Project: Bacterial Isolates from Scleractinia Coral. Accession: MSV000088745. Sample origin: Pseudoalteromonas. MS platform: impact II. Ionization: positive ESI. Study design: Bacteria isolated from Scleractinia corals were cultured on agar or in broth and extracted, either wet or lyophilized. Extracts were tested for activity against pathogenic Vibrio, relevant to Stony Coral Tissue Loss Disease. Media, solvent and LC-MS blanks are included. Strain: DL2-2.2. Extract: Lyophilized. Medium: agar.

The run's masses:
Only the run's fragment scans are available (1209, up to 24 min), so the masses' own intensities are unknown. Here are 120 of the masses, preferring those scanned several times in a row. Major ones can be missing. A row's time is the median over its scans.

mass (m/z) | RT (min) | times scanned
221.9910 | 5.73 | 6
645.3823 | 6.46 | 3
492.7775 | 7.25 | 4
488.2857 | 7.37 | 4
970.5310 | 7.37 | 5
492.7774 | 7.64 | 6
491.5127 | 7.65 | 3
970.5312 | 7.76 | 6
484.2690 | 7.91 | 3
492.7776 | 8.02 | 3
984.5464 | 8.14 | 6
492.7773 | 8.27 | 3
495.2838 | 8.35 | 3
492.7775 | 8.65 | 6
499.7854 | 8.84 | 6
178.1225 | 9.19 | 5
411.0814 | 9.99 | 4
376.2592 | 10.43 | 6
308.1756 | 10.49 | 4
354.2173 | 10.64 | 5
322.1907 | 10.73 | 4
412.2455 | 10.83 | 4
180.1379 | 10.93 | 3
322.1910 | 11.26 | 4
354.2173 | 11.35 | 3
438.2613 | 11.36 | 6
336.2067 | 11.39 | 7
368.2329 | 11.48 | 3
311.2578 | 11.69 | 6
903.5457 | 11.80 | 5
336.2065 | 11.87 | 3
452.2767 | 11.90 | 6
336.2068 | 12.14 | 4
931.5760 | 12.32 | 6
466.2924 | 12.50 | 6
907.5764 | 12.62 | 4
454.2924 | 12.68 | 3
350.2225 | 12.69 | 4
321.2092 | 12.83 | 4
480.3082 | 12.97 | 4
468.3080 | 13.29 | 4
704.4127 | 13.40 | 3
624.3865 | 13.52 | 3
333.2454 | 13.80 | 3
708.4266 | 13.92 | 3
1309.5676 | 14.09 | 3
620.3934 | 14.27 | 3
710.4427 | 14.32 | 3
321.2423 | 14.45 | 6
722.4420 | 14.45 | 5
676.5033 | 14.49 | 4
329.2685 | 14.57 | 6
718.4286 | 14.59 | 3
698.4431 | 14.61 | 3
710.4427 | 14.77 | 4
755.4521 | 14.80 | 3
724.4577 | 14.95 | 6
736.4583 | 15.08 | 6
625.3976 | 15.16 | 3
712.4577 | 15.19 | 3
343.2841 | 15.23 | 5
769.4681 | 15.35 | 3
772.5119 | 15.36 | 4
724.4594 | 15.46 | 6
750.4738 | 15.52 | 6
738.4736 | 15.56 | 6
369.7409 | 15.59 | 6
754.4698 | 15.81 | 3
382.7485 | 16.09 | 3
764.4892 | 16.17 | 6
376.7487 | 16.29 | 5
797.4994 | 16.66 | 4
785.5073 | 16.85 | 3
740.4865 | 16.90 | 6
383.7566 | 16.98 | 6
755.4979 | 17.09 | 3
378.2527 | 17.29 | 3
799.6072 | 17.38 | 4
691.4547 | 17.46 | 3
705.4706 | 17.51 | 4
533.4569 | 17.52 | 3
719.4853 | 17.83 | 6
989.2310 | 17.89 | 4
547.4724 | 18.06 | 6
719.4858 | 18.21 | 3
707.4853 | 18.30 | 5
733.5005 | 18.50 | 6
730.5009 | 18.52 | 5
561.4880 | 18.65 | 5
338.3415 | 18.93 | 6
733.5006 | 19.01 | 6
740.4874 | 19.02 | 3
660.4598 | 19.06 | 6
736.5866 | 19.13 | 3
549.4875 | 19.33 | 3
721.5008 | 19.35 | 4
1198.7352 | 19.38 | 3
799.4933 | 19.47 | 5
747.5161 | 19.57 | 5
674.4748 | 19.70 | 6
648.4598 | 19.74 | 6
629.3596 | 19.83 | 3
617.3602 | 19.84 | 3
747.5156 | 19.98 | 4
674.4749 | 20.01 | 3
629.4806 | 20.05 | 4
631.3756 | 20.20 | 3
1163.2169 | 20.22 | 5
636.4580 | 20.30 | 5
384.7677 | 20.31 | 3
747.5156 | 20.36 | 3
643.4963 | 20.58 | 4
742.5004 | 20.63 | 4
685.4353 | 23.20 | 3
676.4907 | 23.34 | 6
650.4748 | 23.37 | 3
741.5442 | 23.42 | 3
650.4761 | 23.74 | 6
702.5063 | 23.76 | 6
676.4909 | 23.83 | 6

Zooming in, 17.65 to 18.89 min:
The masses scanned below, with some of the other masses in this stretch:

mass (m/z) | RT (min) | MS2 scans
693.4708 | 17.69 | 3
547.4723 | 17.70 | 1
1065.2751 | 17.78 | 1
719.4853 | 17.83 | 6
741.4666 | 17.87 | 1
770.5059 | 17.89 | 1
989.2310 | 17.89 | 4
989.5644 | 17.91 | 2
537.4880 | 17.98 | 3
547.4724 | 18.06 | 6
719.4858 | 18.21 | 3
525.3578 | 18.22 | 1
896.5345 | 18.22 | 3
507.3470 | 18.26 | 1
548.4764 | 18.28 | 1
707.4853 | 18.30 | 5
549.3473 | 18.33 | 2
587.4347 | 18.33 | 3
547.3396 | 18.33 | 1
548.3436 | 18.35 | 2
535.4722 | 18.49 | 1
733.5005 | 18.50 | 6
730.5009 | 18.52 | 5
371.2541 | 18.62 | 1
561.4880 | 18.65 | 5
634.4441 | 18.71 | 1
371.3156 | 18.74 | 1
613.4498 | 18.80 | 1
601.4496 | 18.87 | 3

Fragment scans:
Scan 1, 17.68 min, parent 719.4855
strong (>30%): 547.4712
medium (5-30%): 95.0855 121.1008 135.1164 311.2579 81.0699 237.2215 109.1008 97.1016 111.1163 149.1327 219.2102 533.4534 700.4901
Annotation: Tentative composition C38H72O10P+.
Peak assignments: 81.0699 C6H9+ | 95.0855 C7H11+ | 97.1016 C7H13+ | 109.1008 C8H13+ | 111.1163 C8H15+ | 121.1008 C9H13+ | 135.1164 C10H15+ | 149.1327 C11H17+ | 219.2102 C16H27+ | 237.2215 C16H29O+ | 311.2579 C19H35O3+ | 547.4712 C35H63O4+

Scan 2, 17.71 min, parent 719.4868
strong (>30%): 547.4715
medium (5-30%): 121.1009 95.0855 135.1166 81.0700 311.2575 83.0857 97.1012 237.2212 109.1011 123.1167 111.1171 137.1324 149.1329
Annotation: Tentative composition C38H72O10P+.
Peak assignments: 81.0700 C6H9+ | 83.0857 C6H11+ | 95.0855 C7H11+ | 97.1012 C7H13+ | 109.1011 C8H13+ | 111.1171 C8H15+ | 121.1009 C9H13+ | 123.1167 C9H15+ | 135.1166 C10H15+ | 137.1324 C10H17+ | 149.1329 C11H17+ | 237.2212 C16H29O+ | 311.2575 C19H35O3+ | 547.4715 C35H63O4+

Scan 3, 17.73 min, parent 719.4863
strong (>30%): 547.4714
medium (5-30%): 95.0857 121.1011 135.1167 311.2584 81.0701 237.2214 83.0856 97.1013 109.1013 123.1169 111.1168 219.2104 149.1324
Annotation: Tentative composition C38H72O10P+.
Peak assignments: 81.0701 C6H9+ | 83.0856 C6H11+ | 95.0857 C7H11+ | 97.1013 C7H13+ | 109.1013 C8H13+ | 111.1168 C8H15+ | 121.1011 C9H13+ | 123.1169 C9H15+ | 135.1167 C10H15+ | 149.1324 C11H17+ | 219.2104 C16H27+ | 237.2214 C16H29O+ | 311.2584 C19H35O3+ | 547.4714 C35H63O4+

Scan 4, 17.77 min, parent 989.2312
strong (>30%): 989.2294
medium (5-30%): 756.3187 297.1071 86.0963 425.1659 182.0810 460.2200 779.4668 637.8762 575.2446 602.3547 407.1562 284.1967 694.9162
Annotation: Low-mass fragments fit 86.0963 C5H12N+.

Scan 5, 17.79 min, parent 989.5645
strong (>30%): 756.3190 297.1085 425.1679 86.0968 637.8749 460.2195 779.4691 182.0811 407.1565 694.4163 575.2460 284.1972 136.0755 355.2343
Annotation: Low-mass fragments fit 136.0755 C8H10NO+, 86.0968 C5H12N+.

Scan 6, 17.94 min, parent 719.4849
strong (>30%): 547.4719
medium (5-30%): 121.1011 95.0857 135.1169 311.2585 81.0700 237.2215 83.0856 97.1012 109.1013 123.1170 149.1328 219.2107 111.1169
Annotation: Tentative composition C38H72O10P+.
Peak assignments: 81.0700 C6H9+ | 83.0856 C6H11+ | 95.0857 C7H11+ | 97.1012 C7H13+ | 109.1013 C8H13+ | 111.1169 C8H15+ | 121.1011 C9H13+ | 123.1170 C9H15+ | 135.1169 C10H15+ | 149.1328 C11H17+ | 219.2107 C16H27+ | 237.2215 C16H29O+ | 311.2585 C19H35O3+ | 547.4719 C35H63O4+

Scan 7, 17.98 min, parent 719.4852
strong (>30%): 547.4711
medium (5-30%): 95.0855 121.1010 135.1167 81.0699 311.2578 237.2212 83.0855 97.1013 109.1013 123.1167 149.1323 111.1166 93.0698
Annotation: Tentative composition C38H72O10P+.
Peak assignments: 81.0699 C6H9+ | 83.0855 C6H11+ | 93.0698 C7H9+ | 95.0855 C7H11+ | 97.1013 C7H13+ | 109.1013 C8H13+ | 111.1166 C8H15+ | 121.1010 C9H13+ | 123.1167 C9H15+ | 135.1167 C10H15+ | 149.1323 C11H17+ | 237.2212 C16H29O+ | 311.2578 C19H35O3+ | 547.4711 C35H63O4+

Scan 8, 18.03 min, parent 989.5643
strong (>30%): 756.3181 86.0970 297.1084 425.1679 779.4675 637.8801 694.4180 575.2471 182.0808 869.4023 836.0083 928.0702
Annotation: Tentative composition C58H77N4O10+. This ion alone may not settle the call.
Peak assignments: 86.0970 C5H12N+ | 182.0808 C9H12NO3+ | 297.1084 C13H17N2O6+ | 575.2471 C28H37N3O10+• | 694.4180 C40H58N2O8+• | 779.4675 C53H63O5+

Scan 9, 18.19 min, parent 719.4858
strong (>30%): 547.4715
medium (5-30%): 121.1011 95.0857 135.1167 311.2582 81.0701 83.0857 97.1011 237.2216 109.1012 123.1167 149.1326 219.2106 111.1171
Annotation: Tentative composition C38H72O10P+.
Peak assignments: 81.0701 C6H9+ | 83.0857 C6H11+ | 95.0857 C7H11+ | 97.1011 C7H13+ | 109.1012 C8H13+ | 111.1171 C8H15+ | 121.1011 C9H13+ | 123.1167 C9H15+ | 135.1167 C10H15+ | 149.1326 C11H17+ | 219.2106 C16H27+ | 237.2216 C16H29O+ | 311.2582 C19H35O3+ | 547.4715 C35H63O4+

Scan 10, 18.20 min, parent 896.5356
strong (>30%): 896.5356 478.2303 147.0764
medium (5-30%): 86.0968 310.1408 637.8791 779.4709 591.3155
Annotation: Low-mass fragments fit 147.0764 C5H11N2O3+, 86.0968 C5H12N+.

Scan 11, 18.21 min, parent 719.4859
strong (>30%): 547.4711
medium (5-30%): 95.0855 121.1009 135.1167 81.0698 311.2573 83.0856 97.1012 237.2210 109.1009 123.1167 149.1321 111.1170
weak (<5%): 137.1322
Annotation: Tentative composition C38H72O10P+.
Peak assignments: 81.0698 C6H9+ | 83.0856 C6H11+ | 95.0855 C7H11+ | 97.1012 C7H13+ | 109.1009 C8H13+ | 111.1170 C8H15+ | 121.1009 C9H13+ | 123.1167 C9H15+ | 135.1167 C10H15+ | 137.1322 C10H17+ | 149.1321 C11H17+ | 237.2210 C16H29O+ | 311.2573 C19H35O3+ | 547.4711 C35H63O4+

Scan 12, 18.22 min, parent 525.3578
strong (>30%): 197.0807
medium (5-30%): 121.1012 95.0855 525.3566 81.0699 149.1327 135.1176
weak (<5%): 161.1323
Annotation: Tentative composition C33H49O5+. This ion alone may not settle the call.
Peak assignments: 81.0699 C6H9+ | 95.0855 C7H11+ | 121.1012 C9H13+ | 135.1176 C10H15+ | 149.1327 C11H17+ | 161.1323 C12H17+ | 197.0807 C10H13O4+ | 525.3566 precursor

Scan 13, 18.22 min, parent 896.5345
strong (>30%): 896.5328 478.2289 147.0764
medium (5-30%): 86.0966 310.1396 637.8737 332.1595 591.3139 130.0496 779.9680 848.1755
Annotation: Low-mass fragments fit 147.0764 C5H11N2O3+, 130.0496 C5H8NO3+, 86.0966 C5H12N+.

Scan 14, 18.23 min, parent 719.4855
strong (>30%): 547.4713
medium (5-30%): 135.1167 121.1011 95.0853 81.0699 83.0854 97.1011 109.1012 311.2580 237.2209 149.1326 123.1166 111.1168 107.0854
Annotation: Tentative composition C38H72O10P+.
Peak assignments: 81.0699 C6H9+ | 83.0854 C6H11+ | 95.0853 C7H11+ | 97.1011 C7H13+ | 107.0854 C8H11+ | 109.1012 C8H13+ | 111.1168 C8H15+ | 121.1011 C9H13+ | 123.1166 C9H15+ | 135.1167 C10H15+ | 149.1326 C11H17+ | 237.2209 C16H29O+ | 311.2580 C19H35O3+ | 547.4713 C35H63O4+

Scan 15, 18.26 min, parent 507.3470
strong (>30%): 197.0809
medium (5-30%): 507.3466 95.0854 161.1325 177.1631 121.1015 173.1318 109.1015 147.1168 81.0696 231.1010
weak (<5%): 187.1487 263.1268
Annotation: Ranked ion formulas (unconfirmed): C33H47O4+, score 0.87. If C33H47O4+: peaks explained: 263.1268 C15H19O4+, 231.1010 C14H15O3+, 197.0809 C10H13O4+, 187.1487 C14H19+, 177.1631 C13H21+, 173.1318 C13H17+, 161.1325 C12H17+, 147.1168 C11H15+, 121.1015 C9H13+, 109.1015 C8H13+, 95.0854 C7H11+, 81.0696 C6H9+.

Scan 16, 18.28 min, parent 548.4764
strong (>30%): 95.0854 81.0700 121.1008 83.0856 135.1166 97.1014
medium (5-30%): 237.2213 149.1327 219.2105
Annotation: Tentative composition C35H63O4+. The selected precursor is its M+1 isotope peak.

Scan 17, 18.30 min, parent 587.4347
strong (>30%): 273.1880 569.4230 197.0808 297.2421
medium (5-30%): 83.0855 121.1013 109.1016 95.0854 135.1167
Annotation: Ranked ion formulas (unconfirmed): C33H63O6S+, score 0.26. Losses from the precursor: H2O to 569.4230. Low-mass fragments fit 135.1167 C10H15+, 121.1013 C9H13+, 109.1016 C8H13+, 95.0854 C7H11+, 83.0855 C6H11+.

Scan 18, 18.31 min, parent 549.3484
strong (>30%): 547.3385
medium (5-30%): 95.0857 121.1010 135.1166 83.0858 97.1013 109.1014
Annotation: Low-mass fragments fit 135.1166 C10H15+, 121.1010 C9H13+, 109.1014 C8H13+, 97.1013 C7H13+, 95.0857 C7H11+, 83.0858 C6H11+.

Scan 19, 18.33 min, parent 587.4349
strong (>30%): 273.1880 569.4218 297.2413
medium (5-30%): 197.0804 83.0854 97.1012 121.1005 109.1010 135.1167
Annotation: Ranked ion formulas (unconfirmed): C33H63O6S+, score 0.08. Low-mass fragments fit 135.1167 C10H15+, 121.1005 C9H13+, 109.1010 C8H13+, 97.1012 C7H13+, 83.0854 C6H11+.

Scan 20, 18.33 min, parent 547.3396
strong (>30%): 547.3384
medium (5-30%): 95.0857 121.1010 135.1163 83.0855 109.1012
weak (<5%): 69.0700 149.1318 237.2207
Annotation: Tentative composition C33H48NaO5+. This ion alone may not settle the call.
Peak assignments: 69.0700 C5H9+ | 83.0855 C6H11+ | 95.0857 C7H11+ | 109.1012 C8H13+ | 121.1010 C9H13+ | 135.1163 C10H15+ | 149.1318 C11H17+ | 237.2207 C16H29O+ | 547.3384 precursor

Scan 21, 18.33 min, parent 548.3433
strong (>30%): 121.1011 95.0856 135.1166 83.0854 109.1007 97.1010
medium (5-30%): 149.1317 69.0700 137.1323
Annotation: Ranked ion formulas (unconfirmed): C27H50NO10+, score 0.78. If C27H50NO10+: peaks explained: 149.1317 C11H17+, 137.1323 C10H17+, 135.1166 C10H15+, 121.1011 C9H13+, 109.1007 C8H13+, 97.1010 C7H13+, 95.0856 C7H11+, 83.0854 C6H11+, 69.0700 C5H9+.

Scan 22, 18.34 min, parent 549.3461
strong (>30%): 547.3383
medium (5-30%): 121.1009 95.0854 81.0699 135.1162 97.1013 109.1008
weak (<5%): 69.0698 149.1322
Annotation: Low-mass fragments fit 135.1162 C10H15+, 121.1009 C9H13+, 109.1008 C8H13+, 97.1013 C7H13+, 95.0854 C7H11+, 81.0699 C6H9+.

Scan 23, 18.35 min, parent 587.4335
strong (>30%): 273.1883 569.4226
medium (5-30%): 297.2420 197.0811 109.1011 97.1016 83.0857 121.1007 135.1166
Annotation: Ranked ion formulas (unconfirmed): C33H63O6S+, score 0.44. Losses from the precursor: H2O to 569.4226. Low-mass fragments fit 135.1166 C10H15+, 121.1007 C9H13+, 109.1011 C8H13+, 97.1016 C7H13+, 83.0857 C6H11+.

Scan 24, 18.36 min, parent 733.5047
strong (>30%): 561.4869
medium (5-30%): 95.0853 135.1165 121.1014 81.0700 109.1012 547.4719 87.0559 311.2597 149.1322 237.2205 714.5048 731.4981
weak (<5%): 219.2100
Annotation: Tentative composition C39H74O10P+.
Peak assignments: 81.0700 C6H9+ | 95.0853 C7H11+ | 109.1012 C8H13+ | 121.1014 C9H13+ | 135.1165 C10H15+ | 149.1322 C11H17+ | 219.2100 C16H27+ | 237.2205 C16H29O+ | 547.4719 C35H63O4+ | 561.4869 C36H65O4+

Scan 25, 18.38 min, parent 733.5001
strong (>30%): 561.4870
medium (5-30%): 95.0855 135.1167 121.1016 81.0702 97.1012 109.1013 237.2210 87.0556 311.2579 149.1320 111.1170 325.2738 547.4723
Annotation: Tentative composition C39H74O10P+.
Peak assignments: 81.0702 C6H9+ | 95.0855 C7H11+ | 97.1012 C7H13+ | 109.1013 C8H13+ | 111.1170 C8H15+ | 121.1016 C9H13+ | 135.1167 C10H15+ | 149.1320 C11H17+ | 237.2210 C16H29O+ | 311.2579 C19H35O3+ | 325.2738 C20H37O3+ | 547.4723 C35H63O4+ | 561.4870 C36H65O4+

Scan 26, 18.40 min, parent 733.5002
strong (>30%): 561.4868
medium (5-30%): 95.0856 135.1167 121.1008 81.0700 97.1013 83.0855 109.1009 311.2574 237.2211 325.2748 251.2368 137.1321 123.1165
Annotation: Tentative composition C39H74O10P+.
Peak assignments: 81.0700 C6H9+ | 83.0855 C6H11+ | 95.0856 C7H11+ | 97.1013 C7H13+ | 109.1009 C8H13+ | 121.1008 C9H13+ | 123.1165 C9H15+ | 135.1167 C10H15+ | 137.1321 C10H17+ | 237.2211 C16H29O+ | 251.2368 C17H31O+ | 311.2574 C19H35O3+ | 561.4868 C36H65O4+

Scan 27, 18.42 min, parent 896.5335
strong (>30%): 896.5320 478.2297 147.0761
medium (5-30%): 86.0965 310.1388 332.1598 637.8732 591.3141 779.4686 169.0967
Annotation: Low-mass fragments fit 147.0761 C5H11N2O3+, 86.0965 C5H12N+.

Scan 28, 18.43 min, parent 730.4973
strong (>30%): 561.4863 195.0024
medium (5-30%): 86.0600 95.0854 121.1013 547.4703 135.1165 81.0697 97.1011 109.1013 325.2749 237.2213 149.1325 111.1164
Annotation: Ranked ion formulas (unconfirmed): C37H74NNaO9P+, score 0.38. Low-mass fragments fit 149.1325 C11H17+, 135.1165 C10H15+, 121.1013 C9H13+, 111.1164 C8H15+, 109.1013 C8H13+, 97.1011 C7H13+, 95.0854 C7H11+, 86.0600 C4H8NO+, 81.0697 C6H9+.

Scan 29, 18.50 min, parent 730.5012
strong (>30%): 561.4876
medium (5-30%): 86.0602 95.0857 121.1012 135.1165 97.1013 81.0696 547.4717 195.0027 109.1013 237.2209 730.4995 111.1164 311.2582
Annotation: Probably PE 34:3;O, C39H72NO9P, as [M+H]+. A better scan would help confirm this.
Peak assignments: 81.0696 C6H9+ | 86.0602 C4H8NO+ | 95.0857 C7H11+ | 97.1013 C7H13+ | 109.1013 C8H13+ | 111.1164 C8H15+ | 121.1012 C9H13+ | 135.1165 C10H15+ | 237.2209 C16H29O+ | 311.2582 C19H35O3+ | 547.4717 C35H63O4+ | 561.4876 C36H65O4+ | 730.4995 precursor

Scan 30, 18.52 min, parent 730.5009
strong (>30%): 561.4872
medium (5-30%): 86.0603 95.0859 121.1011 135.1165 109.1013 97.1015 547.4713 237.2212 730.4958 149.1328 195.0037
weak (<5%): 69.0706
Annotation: Probably PE 34:3;O, C39H72NO9P, as [M+H]+. A better scan would help confirm this.
Peak assignments: 69.0706 C5H9+ | 86.0603 C4H8NO+ | 95.0859 C7H11+ | 97.1015 C7H13+ | 109.1013 C8H13+ | 121.1011 C9H13+ | 135.1165 C10H15+ | 149.1328 C11H17+ | 237.2212 C16H29O+ | 547.4713 C35H63O4+ | 561.4872 C36H65O4+ | 730.4958 precursor

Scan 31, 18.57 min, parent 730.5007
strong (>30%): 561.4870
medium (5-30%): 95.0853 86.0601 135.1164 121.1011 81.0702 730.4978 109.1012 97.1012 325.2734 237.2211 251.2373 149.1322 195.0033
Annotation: Probably PE 34:3;O, C39H72NO9P, as [M+H]+. A better scan would help confirm this.
Peak assignments: 81.0702 C6H9+ | 86.0601 C4H8NO+ | 95.0853 C7H11+ | 97.1012 C7H13+ | 109.1012 C8H13+ | 121.1011 C9H13+ | 135.1164 C10H15+ | 149.1322 C11H17+ | 237.2211 C16H29O+ | 251.2373 C17H31O+ | 325.2734 C20H37O3+ | 561.4870 C36H65O4+ | 730.4978 precursor

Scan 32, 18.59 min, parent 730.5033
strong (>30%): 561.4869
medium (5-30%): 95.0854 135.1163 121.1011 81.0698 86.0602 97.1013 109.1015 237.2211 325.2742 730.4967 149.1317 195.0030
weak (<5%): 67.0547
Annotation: Probably PE 34:3;O, C39H72NO9P, as [M+H]+. A better scan would help confirm this.
Peak assignments: 67.0547 C5H7+ | 81.0698 C6H9+ | 86.0602 C4H8NO+ | 95.0854 C7H11+ | 97.1013 C7H13+ | 109.1015 C8H13+ | 121.1011 C9H13+ | 135.1163 C10H15+ | 149.1317 C11H17+ | 237.2211 C16H29O+ | 325.2742 C20H37O3+ | 561.4869 C36H65O4+ | 730.4967 precursor

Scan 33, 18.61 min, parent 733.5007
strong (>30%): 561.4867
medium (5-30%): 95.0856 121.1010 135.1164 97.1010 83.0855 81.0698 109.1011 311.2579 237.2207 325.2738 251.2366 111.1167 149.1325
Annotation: Tentative composition C39H74O10P+.
Peak assignments: 81.0698 C6H9+ | 83.0855 C6H11+ | 95.0856 C7H11+ | 97.1010 C7H13+ | 109.1011 C8H13+ | 111.1167 C8H15+ | 121.1010 C9H13+ | 135.1164 C10H15+ | 149.1325 C11H17+ | 237.2207 C16H29O+ | 251.2366 C17H31O+ | 311.2579 C19H35O3+ | 325.2738 C20H37O3+ | 561.4867 C36H65O4+

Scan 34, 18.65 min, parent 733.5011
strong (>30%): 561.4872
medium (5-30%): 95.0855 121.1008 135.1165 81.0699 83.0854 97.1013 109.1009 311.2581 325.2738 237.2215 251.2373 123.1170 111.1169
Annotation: Tentative composition C39H74O10P+.
Peak assignments: 81.0699 C6H9+ | 83.0854 C6H11+ | 95.0855 C7H11+ | 97.1013 C7H13+ | 109.1009 C8H13+ | 111.1169 C8H15+ | 121.1008 C9H13+ | 123.1170 C9H15+ | 135.1165 C10H15+ | 237.2215 C16H29O+ | 251.2373 C17H31O+ | 311.2581 C19H35O3+ | 325.2738 C20H37O3+ | 561.4872 C36H65O4+

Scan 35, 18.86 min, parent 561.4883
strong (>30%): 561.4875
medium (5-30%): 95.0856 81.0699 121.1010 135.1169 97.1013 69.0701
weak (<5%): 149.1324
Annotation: Tentative composition C36H65O4+.
Peak assignments: 69.0701 C5H9+ | 81.0699 C6H9+ | 95.0856 C7H11+ | 97.1013 C7H13+ | 121.1010 C9H13+ | 135.1169 C10H15+ | 149.1324 C11H17+ | 561.4875 precursor

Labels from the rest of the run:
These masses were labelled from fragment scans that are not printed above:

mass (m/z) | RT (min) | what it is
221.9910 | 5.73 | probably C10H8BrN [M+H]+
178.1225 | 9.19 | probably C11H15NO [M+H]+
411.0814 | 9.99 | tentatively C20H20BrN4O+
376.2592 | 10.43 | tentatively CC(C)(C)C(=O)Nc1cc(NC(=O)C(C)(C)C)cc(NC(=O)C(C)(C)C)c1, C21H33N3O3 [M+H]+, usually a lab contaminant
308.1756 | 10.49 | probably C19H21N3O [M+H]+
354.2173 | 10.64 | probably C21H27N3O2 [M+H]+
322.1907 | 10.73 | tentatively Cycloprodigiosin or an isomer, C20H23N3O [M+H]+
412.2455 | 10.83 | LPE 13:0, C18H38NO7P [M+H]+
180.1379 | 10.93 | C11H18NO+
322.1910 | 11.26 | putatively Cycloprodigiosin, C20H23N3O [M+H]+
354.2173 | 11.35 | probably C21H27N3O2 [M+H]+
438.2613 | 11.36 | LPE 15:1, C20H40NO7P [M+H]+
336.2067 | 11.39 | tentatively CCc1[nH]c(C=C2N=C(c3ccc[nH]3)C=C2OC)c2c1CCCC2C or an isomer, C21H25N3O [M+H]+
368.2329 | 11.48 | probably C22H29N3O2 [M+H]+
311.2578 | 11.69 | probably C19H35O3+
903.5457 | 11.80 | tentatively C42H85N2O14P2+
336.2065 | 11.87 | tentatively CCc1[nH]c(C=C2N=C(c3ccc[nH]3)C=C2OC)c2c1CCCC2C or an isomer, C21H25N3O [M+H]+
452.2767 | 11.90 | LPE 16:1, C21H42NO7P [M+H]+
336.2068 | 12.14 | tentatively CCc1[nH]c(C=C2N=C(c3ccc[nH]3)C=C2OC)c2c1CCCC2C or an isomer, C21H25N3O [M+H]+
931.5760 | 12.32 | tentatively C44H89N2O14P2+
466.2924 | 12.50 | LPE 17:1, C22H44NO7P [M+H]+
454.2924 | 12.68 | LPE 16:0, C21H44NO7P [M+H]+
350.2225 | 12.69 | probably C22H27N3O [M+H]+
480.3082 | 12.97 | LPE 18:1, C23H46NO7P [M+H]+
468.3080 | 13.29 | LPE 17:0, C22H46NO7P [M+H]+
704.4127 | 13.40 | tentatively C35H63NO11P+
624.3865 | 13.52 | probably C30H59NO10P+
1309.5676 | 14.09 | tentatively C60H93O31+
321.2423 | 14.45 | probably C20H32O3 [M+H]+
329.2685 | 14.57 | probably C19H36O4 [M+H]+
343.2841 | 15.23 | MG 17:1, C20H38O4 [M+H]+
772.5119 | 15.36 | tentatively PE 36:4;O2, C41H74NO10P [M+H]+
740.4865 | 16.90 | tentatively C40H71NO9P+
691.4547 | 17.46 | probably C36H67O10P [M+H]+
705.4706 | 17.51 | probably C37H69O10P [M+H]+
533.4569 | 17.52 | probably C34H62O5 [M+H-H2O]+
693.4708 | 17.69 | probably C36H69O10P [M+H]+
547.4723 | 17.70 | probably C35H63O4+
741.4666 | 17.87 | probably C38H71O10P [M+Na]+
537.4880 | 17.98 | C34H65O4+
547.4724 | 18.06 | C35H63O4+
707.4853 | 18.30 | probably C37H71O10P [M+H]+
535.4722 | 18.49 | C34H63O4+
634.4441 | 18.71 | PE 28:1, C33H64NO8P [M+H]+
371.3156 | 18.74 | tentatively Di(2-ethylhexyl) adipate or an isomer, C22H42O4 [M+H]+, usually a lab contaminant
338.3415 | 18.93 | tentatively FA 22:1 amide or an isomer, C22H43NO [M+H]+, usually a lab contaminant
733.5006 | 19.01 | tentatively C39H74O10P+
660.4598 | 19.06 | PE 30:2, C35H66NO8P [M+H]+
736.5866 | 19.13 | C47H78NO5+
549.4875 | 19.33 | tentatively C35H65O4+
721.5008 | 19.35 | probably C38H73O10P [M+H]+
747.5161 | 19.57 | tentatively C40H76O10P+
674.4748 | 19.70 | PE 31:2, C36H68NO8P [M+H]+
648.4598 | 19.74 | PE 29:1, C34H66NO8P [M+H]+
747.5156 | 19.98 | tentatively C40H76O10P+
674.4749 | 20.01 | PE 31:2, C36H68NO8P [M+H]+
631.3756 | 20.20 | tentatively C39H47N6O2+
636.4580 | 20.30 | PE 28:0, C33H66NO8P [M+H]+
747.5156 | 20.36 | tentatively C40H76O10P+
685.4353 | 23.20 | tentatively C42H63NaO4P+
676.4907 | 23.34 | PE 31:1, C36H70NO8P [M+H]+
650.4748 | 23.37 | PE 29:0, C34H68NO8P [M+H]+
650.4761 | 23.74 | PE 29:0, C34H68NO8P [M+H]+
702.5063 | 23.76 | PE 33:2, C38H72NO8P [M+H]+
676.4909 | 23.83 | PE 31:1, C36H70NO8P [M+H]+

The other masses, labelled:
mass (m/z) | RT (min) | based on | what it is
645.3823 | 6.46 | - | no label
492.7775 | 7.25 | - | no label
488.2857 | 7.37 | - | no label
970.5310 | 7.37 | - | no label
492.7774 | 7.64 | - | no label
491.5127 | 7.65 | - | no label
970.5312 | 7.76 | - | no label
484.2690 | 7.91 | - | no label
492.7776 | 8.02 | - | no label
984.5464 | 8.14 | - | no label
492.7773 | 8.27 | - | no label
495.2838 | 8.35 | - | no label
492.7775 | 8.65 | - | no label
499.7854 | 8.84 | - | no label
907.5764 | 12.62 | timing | probably [2M+H]+ of the molecule that gives 454.2924 (LPE 16:0)
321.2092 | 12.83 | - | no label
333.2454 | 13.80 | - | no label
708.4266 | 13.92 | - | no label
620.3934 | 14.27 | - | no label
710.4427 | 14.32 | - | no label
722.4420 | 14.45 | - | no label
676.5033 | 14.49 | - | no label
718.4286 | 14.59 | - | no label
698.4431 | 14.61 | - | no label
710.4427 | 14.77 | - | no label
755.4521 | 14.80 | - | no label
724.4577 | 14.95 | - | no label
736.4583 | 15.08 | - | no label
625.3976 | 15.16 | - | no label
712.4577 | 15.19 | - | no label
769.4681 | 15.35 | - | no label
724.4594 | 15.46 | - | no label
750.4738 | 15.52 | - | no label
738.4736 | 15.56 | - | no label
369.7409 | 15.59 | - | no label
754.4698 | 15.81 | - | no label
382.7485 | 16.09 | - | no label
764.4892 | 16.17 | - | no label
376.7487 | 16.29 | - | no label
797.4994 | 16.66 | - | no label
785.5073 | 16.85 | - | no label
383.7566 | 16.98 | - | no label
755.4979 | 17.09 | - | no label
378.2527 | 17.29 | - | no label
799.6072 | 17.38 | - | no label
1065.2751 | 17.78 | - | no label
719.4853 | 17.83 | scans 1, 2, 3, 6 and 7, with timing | probably [M+H]+ of the molecule that gives 741.4666 (C38H71O10P)
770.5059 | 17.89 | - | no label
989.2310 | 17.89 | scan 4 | no label
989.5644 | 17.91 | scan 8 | tentatively C58H77N4O10+
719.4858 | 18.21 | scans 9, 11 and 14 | tentatively C38H72O10P+
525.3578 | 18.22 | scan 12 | tentatively C33H49O5+
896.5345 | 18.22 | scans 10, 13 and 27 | no label
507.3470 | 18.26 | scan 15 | no label
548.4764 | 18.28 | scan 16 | perhaps an isotope peak of C35H63O4+
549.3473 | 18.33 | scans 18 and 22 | no label
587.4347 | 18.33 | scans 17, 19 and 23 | no label
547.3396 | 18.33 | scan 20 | tentatively C33H48NaO5+
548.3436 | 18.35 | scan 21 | no label
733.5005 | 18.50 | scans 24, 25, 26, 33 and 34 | tentatively C39H74O10P+
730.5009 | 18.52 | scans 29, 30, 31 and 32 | likely PE 34:3;O, C39H72NO9P [M+H]+
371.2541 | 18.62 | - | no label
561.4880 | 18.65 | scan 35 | tentatively C36H65O4+
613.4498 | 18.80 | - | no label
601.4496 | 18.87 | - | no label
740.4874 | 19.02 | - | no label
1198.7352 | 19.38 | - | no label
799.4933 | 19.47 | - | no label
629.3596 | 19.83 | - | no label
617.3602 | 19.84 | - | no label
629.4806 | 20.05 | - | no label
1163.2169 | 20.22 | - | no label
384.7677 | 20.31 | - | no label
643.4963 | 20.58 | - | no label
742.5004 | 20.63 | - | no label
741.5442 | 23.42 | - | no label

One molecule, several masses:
- At 12.68 min, 2 masses probably come from one molecule, LPE 16:0 (C21H44NO7P): 454.2924 [M+H]+ and 907.5764 [2M+H]+.
- At 17.87 min, 2 masses probably come from one molecule, C38H71O10P: 741.4666 [M+Na]+ and 719.4853 [M+H]+.